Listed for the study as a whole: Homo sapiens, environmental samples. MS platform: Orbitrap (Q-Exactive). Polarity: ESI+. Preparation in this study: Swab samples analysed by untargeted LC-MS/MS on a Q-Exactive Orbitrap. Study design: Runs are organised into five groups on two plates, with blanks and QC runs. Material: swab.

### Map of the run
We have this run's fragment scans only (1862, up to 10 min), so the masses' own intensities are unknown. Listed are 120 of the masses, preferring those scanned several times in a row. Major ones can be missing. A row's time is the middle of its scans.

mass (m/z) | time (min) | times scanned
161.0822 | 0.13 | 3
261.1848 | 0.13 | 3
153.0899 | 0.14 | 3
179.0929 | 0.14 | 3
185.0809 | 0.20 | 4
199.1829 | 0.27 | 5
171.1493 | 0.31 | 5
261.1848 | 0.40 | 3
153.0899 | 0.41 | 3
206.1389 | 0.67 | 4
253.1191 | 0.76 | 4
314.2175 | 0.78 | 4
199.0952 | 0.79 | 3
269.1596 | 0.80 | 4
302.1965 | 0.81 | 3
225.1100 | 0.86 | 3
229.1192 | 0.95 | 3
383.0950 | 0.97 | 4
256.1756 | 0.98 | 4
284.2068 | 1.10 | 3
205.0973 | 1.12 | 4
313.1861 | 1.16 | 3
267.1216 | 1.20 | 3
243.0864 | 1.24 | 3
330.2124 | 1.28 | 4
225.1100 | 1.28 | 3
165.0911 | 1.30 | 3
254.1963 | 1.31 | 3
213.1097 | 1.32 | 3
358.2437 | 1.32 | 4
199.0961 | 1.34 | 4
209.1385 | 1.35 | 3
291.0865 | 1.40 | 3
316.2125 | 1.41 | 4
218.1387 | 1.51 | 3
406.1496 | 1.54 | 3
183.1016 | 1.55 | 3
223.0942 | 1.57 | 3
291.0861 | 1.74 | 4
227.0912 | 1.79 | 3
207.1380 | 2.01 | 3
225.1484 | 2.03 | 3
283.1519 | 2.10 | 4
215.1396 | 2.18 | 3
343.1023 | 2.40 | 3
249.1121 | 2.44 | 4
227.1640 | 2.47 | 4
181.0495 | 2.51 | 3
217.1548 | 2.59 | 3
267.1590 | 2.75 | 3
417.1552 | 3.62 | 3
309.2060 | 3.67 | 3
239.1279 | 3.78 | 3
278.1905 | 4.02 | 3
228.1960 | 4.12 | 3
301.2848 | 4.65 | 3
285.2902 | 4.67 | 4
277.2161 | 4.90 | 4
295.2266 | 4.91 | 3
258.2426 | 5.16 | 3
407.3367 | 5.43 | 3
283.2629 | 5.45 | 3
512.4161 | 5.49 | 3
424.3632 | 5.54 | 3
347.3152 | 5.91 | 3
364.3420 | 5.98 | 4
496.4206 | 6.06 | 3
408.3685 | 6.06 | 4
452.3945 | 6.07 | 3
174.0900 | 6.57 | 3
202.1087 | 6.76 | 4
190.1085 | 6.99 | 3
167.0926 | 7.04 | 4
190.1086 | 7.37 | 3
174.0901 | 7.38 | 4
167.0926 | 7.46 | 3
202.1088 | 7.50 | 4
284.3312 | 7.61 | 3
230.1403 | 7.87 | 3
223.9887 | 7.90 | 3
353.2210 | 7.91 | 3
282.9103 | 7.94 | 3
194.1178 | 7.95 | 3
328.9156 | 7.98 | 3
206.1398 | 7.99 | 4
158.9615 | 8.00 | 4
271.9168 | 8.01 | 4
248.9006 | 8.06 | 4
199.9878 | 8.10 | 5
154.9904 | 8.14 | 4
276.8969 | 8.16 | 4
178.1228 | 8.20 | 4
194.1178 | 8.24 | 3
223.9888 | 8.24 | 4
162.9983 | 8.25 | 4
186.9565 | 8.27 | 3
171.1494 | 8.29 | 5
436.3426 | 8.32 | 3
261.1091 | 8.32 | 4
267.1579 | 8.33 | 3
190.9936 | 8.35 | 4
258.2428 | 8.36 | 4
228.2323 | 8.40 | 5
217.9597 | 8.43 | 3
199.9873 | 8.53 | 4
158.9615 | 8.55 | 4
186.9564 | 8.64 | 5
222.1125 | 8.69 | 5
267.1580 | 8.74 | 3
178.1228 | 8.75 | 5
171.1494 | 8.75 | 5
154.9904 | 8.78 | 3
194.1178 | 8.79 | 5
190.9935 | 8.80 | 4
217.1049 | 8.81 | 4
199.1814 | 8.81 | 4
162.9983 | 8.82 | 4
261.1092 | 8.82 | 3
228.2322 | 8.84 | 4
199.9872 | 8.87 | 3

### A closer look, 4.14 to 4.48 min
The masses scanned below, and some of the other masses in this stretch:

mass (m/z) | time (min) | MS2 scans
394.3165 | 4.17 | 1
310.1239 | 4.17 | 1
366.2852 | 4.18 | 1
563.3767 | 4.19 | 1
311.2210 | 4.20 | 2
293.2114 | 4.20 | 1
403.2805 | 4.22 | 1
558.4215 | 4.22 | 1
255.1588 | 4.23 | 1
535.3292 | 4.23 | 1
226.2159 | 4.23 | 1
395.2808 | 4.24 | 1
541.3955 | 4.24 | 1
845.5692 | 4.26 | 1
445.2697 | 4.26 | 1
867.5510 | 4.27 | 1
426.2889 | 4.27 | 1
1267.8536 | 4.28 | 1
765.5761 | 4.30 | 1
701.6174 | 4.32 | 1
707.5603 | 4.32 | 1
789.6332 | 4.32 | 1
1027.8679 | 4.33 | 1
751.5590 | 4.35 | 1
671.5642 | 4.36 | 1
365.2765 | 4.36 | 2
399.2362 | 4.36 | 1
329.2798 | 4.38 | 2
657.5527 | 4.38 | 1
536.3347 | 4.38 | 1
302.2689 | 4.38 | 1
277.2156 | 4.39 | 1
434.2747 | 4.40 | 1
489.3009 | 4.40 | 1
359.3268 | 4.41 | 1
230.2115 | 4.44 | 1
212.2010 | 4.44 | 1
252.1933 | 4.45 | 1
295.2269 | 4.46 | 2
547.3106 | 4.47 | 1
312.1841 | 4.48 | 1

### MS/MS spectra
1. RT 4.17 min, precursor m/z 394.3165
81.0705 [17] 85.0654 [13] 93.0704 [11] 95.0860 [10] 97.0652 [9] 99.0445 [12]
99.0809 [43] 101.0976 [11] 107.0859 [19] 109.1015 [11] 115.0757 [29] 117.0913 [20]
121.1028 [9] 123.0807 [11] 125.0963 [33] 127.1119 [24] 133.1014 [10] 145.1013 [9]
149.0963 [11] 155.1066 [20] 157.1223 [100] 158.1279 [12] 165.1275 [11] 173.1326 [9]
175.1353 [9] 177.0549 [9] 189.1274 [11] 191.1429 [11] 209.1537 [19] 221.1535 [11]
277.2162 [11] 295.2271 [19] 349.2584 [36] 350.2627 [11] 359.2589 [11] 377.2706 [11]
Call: Neutral losses: C2H7N to 349.2584. Formula candidates: C20H44NO6+ 0.80. Assuming C20H44NO6+: fragments: 349.2584 C18H37O6+, 295.2271 C18H31O3+, 277.2162 C18H29O2+, 209.1537 C13H21O2+, 191.1429 C13H19O+, 189.1274 C13H17O+, 173.1326 C13H17+, 165.1275 C11H17O+, 157.1223 C9H17O2+, 155.1066 C9H15O2+, 149.0963 C10H13O+, 145.1013 C11H13+, 127.1119 C8H15O+, 125.0963 C8H13O+, 123.0807 C8H11O+, 117.0913 C6H13O2+, 115.0757 C6H11O2+, 109.1015 C8H13+, 107.0859 C8H11+, 99.0809 C6H11O+, 99.0445 C5H7O2+, 97.0652 C6H9O+, 95.0860 C7H11+, 93.0704 C7H9+, 85.0654 C5H9O+, 81.0705 C6H9+.

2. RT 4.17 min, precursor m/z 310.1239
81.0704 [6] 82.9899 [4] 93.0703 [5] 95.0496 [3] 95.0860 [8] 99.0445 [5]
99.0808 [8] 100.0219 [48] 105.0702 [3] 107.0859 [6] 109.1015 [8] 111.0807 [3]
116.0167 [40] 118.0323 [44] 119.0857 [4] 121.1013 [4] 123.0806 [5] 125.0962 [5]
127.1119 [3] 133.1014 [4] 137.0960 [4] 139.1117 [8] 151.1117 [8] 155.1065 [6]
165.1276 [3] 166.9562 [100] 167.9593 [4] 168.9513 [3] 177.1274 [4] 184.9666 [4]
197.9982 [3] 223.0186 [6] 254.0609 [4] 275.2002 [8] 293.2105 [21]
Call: By mass alone: 151.1117 C10H15O+, 139.1117 C9H15O+, 125.0962 C8H13O+, 109.1015 C8H13+, 107.0859 C8H11+, 99.0808 C6H11O+, 99.0445 C5H7O2+, 95.0860 C7H11+, 93.0703 C7H9+, 81.0704 C6H9+.

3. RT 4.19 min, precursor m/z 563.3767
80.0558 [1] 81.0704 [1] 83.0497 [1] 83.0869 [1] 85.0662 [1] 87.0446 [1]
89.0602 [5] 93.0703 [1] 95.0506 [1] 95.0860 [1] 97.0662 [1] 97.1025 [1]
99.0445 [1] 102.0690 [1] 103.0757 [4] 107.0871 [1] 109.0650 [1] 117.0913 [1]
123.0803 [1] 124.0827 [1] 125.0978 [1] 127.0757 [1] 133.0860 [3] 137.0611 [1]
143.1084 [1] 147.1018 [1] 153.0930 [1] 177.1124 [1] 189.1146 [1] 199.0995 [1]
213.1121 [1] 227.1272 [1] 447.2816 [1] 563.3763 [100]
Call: Ion formula probably C27H56NaO10+. This ion alone may not settle the call.
Peak formulas, by exact mass:
81.0704 C6H9+
83.0497 C5H7O+
87.0446 C4H7O2+
89.0602 C4H9O2+
93.0703 C7H9+
95.0860 C7H11+
99.0445 C5H7O2+
103.0757 C5H11O2+
109.0650 C7H9O+
117.0913 C6H13O2+
123.0803 C8H11O+
127.0757 C7H11O2+
147.1018 C7H15O3+
177.1124 C8H17O4+
213.1121 C11H17O4+
227.1272 C12H19O4+
563.3763 precursor

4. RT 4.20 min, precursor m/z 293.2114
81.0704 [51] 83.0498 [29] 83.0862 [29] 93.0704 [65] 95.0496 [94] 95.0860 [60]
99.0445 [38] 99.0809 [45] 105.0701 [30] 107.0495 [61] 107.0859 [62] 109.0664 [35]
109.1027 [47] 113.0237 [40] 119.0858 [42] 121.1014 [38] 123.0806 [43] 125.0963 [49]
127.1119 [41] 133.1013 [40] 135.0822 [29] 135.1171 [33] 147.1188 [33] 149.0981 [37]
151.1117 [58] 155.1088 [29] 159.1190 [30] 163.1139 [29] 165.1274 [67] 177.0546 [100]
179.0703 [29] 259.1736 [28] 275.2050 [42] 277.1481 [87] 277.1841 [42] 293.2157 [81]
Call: By mass alone: 165.1274 C11H17O+, 151.1117 C10H15O+, 135.1171 C10H15+, 127.1119 C8H15O+, 125.0963 C8H13O+, 123.0806 C8H11O+, 121.1014 C9H13+, 119.0858 C9H11+, 113.0237 C5H5O3+, 107.0859 C8H11+, 107.0495 C7H7O+, 105.0701 C8H9+, 99.0809 C6H11O+, 99.0445 C5H7O2+, 95.0860 C7H11+, 95.0496 C6H7O+, 93.0704 C7H9+, 83.0862 C6H11+, 83.0498 C5H7O+, 81.0704 C6H9+.

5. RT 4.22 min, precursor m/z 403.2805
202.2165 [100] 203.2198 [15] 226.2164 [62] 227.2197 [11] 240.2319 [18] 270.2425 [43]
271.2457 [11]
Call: Ion formula probably C20H39N2O6+. This ion alone may not settle the call.
Peak formulas, by exact mass:
202.2165 C12H28NO+
226.2164 C14H28NO+
240.2319 C15H30NO+
270.2425 C16H32NO2+

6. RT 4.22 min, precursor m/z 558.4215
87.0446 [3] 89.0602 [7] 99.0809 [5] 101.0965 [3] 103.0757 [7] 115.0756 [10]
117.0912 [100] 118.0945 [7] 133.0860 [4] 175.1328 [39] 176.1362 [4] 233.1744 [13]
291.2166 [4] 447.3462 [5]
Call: Tentatively PPG (9), CC(O)COC(C)COC(C)COC(C)COC(C)COC(C)COC(C)COC(C)COC(C)CO (C27H56O10, [M+NH4]+). Likely class: Organooxygen compounds.
Peak formulas, by exact mass:
89.0602 C4H9O2+
99.0809 C6H11O+
103.0757 C5H11O2+
115.0756 C6H11O2+
117.0912 C6H13O2+
175.1328 C9H19O3+
233.1744 C12H25O4+
Ranked candidates for C27H56O10 [M+NH4]+:
PPG (9), CC(O)COC(C)COC(C)COC(C)COC(C)COC(C)COC(C)COC(C)COC(C)CO, p=0.65
other, p=0.35

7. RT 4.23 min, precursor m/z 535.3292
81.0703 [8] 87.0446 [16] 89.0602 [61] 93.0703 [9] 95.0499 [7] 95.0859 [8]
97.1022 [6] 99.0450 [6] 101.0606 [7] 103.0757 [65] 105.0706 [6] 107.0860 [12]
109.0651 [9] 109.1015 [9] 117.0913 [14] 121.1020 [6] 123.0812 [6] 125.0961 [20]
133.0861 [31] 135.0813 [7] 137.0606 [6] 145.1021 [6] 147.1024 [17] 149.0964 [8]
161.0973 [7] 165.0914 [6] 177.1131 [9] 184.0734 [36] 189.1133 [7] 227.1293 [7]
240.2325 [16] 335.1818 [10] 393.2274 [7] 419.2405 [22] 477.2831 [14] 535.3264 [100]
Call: By mass alone: 149.0964 C10H13O+, 147.1024 C7H15O3+, 135.0813 C9H11O+, 125.0961 C8H13O+, 123.0812 C8H11O+, 121.1020 C9H13+, 117.0913 C6H13O2+, 109.1015 C8H13+, 109.0651 C7H9O+, 107.0860 C8H11+, 105.0706 C8H9+, 103.0757 C5H11O2+, 95.0859 C7H11+, 95.0499 C6H7O+, 93.0703 C7H9+, 89.0602 C4H9O2+, 87.0446 C4H7O2+, 81.0703 C6H9+. Often a marker: 89.0602 (polyethylene glycol unit); isomers are possible.

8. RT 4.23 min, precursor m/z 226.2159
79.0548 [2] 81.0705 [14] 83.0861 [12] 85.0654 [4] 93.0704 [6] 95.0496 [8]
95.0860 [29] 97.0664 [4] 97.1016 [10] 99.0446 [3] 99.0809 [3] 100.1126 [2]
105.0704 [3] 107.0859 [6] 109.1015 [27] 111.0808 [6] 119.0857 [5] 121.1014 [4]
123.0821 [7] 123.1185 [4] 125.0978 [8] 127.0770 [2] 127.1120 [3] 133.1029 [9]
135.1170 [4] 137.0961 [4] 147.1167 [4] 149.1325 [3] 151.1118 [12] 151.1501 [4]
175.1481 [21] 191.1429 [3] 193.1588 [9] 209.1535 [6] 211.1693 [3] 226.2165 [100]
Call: Ion formula probably C14H28NO+. This scan alone may not settle the call.
Peak formulas, by exact mass:
79.0548 C6H7+
81.0705 C6H9+
83.0861 C6H11+
85.0654 C5H9O+
93.0704 C7H9+
95.0496 C6H7O+
95.0860 C7H11+
97.1016 C7H13+
99.0809 C6H11O+
100.1126 C6H14N+
105.0704 C8H9+
107.0859 C8H11+
109.1015 C8H13+
111.0808 C7H11O+
119.0857 C9H11+
121.1014 C9H13+
127.1120 C8H15O+ loss of C6H13N
149.1325 C11H17+
226.2165 precursor

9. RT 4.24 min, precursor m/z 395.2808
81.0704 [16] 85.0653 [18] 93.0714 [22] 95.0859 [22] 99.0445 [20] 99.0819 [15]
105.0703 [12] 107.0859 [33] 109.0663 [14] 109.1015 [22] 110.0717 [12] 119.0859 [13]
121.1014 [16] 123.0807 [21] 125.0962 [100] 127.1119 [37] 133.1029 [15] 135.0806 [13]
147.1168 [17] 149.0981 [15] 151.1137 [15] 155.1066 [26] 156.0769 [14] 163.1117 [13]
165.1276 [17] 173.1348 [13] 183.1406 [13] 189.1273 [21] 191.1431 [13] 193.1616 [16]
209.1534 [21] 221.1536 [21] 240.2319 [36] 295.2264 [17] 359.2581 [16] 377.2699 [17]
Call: Neutral losses: H2O to 377.2699. By mass alone: 165.1276 C11H17O+, 163.1117 C11H15O+, 156.0769 C6H10N3O2+, 155.1066 C9H15O2+, 147.1168 C11H15+, 135.0806 C9H11O+, 127.1119 C8H15O+, 125.0962 C8H13O+, 123.0807 C8H11O+, 121.1014 C9H13+, 119.0859 C9H11+, 110.0717 C5H8N3+, 109.1015 C8H13+, 107.0859 C8H11+, 105.0703 C8H9+, 99.0445 C5H7O2+, 95.0859 C7H11+, 85.0653 C5H9O+, 81.0704 C6H9+. Formula candidates: C24H35N4O+ 0.20.

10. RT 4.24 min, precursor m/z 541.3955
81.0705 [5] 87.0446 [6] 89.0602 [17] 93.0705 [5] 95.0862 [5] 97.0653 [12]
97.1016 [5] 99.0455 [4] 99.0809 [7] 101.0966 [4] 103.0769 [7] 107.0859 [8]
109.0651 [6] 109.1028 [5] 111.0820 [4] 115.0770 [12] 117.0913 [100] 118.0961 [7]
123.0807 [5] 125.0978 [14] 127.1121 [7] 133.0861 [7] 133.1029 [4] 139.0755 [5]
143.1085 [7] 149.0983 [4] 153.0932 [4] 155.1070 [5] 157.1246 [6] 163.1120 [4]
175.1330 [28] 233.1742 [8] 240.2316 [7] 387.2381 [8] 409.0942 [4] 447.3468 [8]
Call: Comes out with scan 6, and the two masses fit one molecule, C27H56O10, as [M+NH4]+ there and [M+H]+ here. Tentatively PPG (9), CC(O)COC(C)COC(C)COC(C)COC(C)COC(C)COC(C)COC(C)COC(C)CO or a related isomer (C27H56O10, [M+H]+).
Peak formulas, by exact mass:
81.0705 C6H9+
87.0446 C4H7O2+
89.0602 C4H9O2+
93.0705 C7H9+
95.0862 C7H11+
97.0653 C6H9O+
97.1016 C7H13+
99.0809 C6H11O+
101.0966 C6H13O+
107.0859 C8H11+
109.0651 C7H9O+
117.0913 C6H13O2+
123.0807 C8H11O+
127.1121 C8H15O+
139.0755 C8H11O2+
155.1070 C9H15O2+
163.1120 C11H15O+
175.1330 C9H19O3+
233.1742 C12H25O4+
Ranked candidates for C27H56O10 [M+H]+:
PPG (9), CC(O)COC(C)COC(C)COC(C)COC(C)COC(C)COC(C)COC(C)COC(C)CO, p=0.33
other, p=0.67

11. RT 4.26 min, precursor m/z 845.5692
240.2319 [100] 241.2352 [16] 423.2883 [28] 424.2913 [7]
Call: Ion formula probably C40H85N4O10S2+.
Peak formulas, by exact mass:
240.2319 C15H30NO+

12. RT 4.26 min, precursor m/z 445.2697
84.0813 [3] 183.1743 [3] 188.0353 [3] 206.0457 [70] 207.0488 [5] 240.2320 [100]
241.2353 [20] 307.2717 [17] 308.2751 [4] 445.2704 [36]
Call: Likely CCCCCCCCCCCC(=O)NCCC[N+](C)(C)CC(O)CS(=O)(=O)[O-] or a close isomer (C20H42N2O5S, [M+Na]+). Likely class: Fatty Acyls.
Peak formulas, by exact mass:
240.2320 C15H30NO+
307.2717 C17H36N2NaO+
445.2704 precursor

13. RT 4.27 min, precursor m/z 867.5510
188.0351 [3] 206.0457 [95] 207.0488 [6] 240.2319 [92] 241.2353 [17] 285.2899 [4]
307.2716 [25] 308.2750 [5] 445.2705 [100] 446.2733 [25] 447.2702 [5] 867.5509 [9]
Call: Elutes with scan 12, and together they fit one molecule, C20H42N2O5S, as [M+Na]+ there and [2M+Na]+ here. Likely CCCCCCCCCCCC(=O)NCCC[N+](C)(C)CC(O)CS(=O)(=O)[O-] or a close isomer (C20H42N2O5S, [2M+Na]+). Likely class: Fatty Acyls. This ion alone may not settle the call.
Peak formulas, by exact mass:
240.2319 C15H30NO+
867.5509 precursor

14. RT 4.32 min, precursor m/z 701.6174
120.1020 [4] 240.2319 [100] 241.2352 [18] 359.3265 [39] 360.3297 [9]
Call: Formula candidates: C44H81N2O4+ 0.11.

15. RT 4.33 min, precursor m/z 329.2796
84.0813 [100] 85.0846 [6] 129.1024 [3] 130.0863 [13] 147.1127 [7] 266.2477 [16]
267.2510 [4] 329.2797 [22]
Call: C18H36N2O3, seen as [M+H]+. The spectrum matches Lauroyl Lysine, CCCCCCCCCCCC(=O)NCCCCC(N)C(=O)O (MSI level 2). Could also be Lys-C12:0. (Organic acids and derivatives / Carboxylic acids and derivatives).
Peak formulas, by exact mass:
84.0813 C5H10N+
129.1024 C6H13N2O+
130.0863 C6H12NO2+
147.1127 C6H15N2O2+
266.2477 C17H32NO+ loss of CH5NO2
329.2797 precursor

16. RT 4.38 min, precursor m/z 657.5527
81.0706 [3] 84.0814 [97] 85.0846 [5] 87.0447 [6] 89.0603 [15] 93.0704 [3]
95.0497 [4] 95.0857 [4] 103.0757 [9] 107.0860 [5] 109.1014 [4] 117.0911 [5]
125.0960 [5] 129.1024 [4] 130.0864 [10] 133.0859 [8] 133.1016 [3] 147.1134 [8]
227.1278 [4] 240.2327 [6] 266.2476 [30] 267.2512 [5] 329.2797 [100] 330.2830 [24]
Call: Comes out with scan 15, and the two masses fit one molecule, C18H36N2O3, as [M+H]+ there and [2M+H]+ here. So this ion is probably C36H73N4O6+.
Peak formulas, by exact mass:
84.0814 C5H10N+
87.0447 C4H7O2+
103.0757 C5H11O2+
107.0860 C8H11+
109.1014 C8H13+
117.0911 C6H13O2+
125.0960 C8H13O+
130.0864 C6H12NO2+
147.1134 C6H15N2O2+
240.2327 C15H30NO+
266.2476 C17H32NO+
329.2797 C18H37N2O3+

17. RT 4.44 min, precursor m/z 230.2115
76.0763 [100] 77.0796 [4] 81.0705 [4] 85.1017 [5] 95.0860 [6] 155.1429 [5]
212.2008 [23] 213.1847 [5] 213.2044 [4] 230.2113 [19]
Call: Tentatively N-(2-hydroxypropyl)decanamide, CCCCCCCCCC(=O)NCC(C)O (C13H27NO2, [M+H]+). Likely class: Fatty Acyls.
Peak formulas, by exact mass:
76.0763 C3H10NO+
81.0705 C6H9+
85.1017 C6H13+
95.0860 C7H11+
155.1429 C10H19O+ loss of C3H9NO
212.2008 C13H26NO+ loss of H2O
213.1847 C13H25O2+ loss of NH3
230.2113 precursor
Ranked candidates for C13H27NO2 [M+H]+:
N-(2-hydroxypropyl)decanamide, CCCCCCCCCC(=O)NCC(C)O, p=0.52
other, p=0.48

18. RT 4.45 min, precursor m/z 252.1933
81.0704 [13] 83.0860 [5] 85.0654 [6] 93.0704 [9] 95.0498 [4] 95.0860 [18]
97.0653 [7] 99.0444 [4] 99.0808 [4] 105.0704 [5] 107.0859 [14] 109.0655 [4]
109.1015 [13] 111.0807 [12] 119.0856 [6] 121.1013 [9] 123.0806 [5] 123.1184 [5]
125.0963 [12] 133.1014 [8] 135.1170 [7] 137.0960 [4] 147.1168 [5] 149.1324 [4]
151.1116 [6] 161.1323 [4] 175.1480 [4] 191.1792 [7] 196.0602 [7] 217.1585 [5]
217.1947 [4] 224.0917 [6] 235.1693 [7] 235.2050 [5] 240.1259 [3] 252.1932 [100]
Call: Comes out with scan 17, and the two masses fit one molecule, C13H27NO2, as [M+H]+ there and [M+Na]+ here. So this ion is probably C13H27NNaO2+.
Peak formulas, by exact mass:
81.0704 C6H9+
83.0860 C6H11+
85.0654 C5H9O+
93.0704 C7H9+
95.0498 C6H7O+
95.0860 C7H11+
97.0653 C6H9O+
99.0444 C5H7O2+
99.0808 C6H11O+
105.0704 C8H9+
107.0859 C8H11+
109.0655 C7H9O+
109.1015 C8H13+
111.0807 C7H11O+
119.0856 C9H11+
121.1013 C9H13+
123.0806 C8H11O+
125.0963 C8H13O+
135.1170 C10H15+
137.0960 C9H13O+
147.1168 C11H15+
149.1324 C11H17+
151.1116 C10H15O+
161.1323 C12H17+
175.1480 C13H19+
252.1932 precursor

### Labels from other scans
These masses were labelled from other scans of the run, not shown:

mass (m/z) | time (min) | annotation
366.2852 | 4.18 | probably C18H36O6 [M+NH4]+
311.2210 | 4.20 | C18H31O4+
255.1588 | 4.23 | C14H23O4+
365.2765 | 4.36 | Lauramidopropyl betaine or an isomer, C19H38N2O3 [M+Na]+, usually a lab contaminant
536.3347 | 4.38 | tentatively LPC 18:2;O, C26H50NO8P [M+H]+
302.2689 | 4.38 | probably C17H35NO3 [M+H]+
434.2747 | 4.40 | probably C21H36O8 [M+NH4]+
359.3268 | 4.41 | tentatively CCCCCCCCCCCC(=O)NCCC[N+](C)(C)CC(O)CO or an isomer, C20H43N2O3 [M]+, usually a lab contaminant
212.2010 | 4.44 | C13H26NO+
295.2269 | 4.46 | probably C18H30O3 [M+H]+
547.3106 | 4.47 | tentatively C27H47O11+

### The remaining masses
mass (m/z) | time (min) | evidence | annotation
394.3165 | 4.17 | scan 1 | unknown
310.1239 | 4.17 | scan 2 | unknown
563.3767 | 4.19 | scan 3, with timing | probably [M+Na]+ of the molecule that gives 541.3955 (tentatively PPG (9) or an isomer), usually a lab contaminant
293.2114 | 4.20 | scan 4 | unknown
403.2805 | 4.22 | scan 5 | tentatively C20H39N2O6+
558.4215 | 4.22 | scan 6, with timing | probably [M+NH4]+ of the molecule that gives 541.3955 (tentatively PPG (9) or an isomer), usually a lab contaminant
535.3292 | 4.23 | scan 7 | unknown
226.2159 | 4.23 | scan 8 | tentatively C14H28NO+
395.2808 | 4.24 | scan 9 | unknown
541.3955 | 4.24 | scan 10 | tentatively PPG (9) or an isomer, C27H56O10 [M+H]+, usually a lab contaminant
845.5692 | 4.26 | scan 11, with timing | probably [2M+H]+ of the molecule that gives 445.2697 (C20H42N2O5S), usually a lab contaminant
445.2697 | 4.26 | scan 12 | likely CCCCCCCCCCCC(=O)NCCC[N+](C)(C)CC(O)CS(=O)(=O)[O-] or an isomer, C20H42N2O5S [M+Na]+, usually a lab contaminant
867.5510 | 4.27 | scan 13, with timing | probably [2M+Na]+ of the molecule that gives 445.2697 (C20H42N2O5S), usually a lab contaminant
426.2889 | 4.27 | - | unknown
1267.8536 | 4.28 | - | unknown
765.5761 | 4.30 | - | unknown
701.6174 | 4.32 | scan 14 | unknown
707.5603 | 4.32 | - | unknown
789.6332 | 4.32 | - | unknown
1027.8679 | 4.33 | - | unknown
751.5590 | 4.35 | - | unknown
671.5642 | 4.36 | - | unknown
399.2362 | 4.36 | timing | probably [M+H-H2O]+ of the molecule that gives 434.2747 (C21H36O8)
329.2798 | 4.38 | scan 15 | putatively Lauroyl Lysine or an isomer, C18H36N2O3 [M+H]+
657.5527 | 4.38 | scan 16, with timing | probably [2M+H]+ of the molecule that gives 329.2798 (putatively Lauroyl Lysine or an isomer)
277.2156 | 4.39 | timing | probably [M+H-H2O]+ of the molecule that gives 295.2269 (C18H30O3)
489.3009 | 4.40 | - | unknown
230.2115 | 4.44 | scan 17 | tentatively N-(2-hydroxypropyl)decanamide, C13H27NO2 [M+H]+
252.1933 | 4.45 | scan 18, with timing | probably [M+Na]+ of the molecule that gives 230.2115 (tentatively N-(2-hydroxypropyl)decanamide)
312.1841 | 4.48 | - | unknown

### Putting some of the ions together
- At 4.24 min, 3 masses probably come from one molecule, tentatively PPG (9) or an isomer (C27H56O10), usually a lab contaminant: 541.3955 [M+H]+, 563.3767 [M+Na]+ and 558.4215 [M+NH4]+.
- At 4.26 min, 3 masses probably come from one molecule, likely CCCCCCCCCCCC(=O)NCCC[N+](C)(C)CC(O)CS(=O)(=O)[O-] or an isomer (C20H42N2O5S), usually a lab contaminant: 445.2697 [M+Na]+, 845.5692 [2M+H]+ and 867.5510 [2M+Na]+.
- At 4.38 min, 2 masses probably come from one molecule, putatively Lauroyl Lysine or an isomer (C18H36N2O3): 329.2798 [M+H]+ and 657.5527 [2M+H]+.
- At 4.40 min, 2 masses probably come from one molecule, C21H36O8: 434.2747 [M+NH4]+ and 399.2362 [M+H-H2O]+.
- At 4.44 min, 2 masses probably come from one molecule, tentatively N-(2-hydroxypropyl)decanamide (C13H27NO2): 230.2115 [M+H]+ and 252.1933 [M+Na]+.
- At 4.46 min, 2 masses probably come from one molecule, C18H30O3: 295.2269 [M+H]+ and 277.2156 [M+H-H2O]+.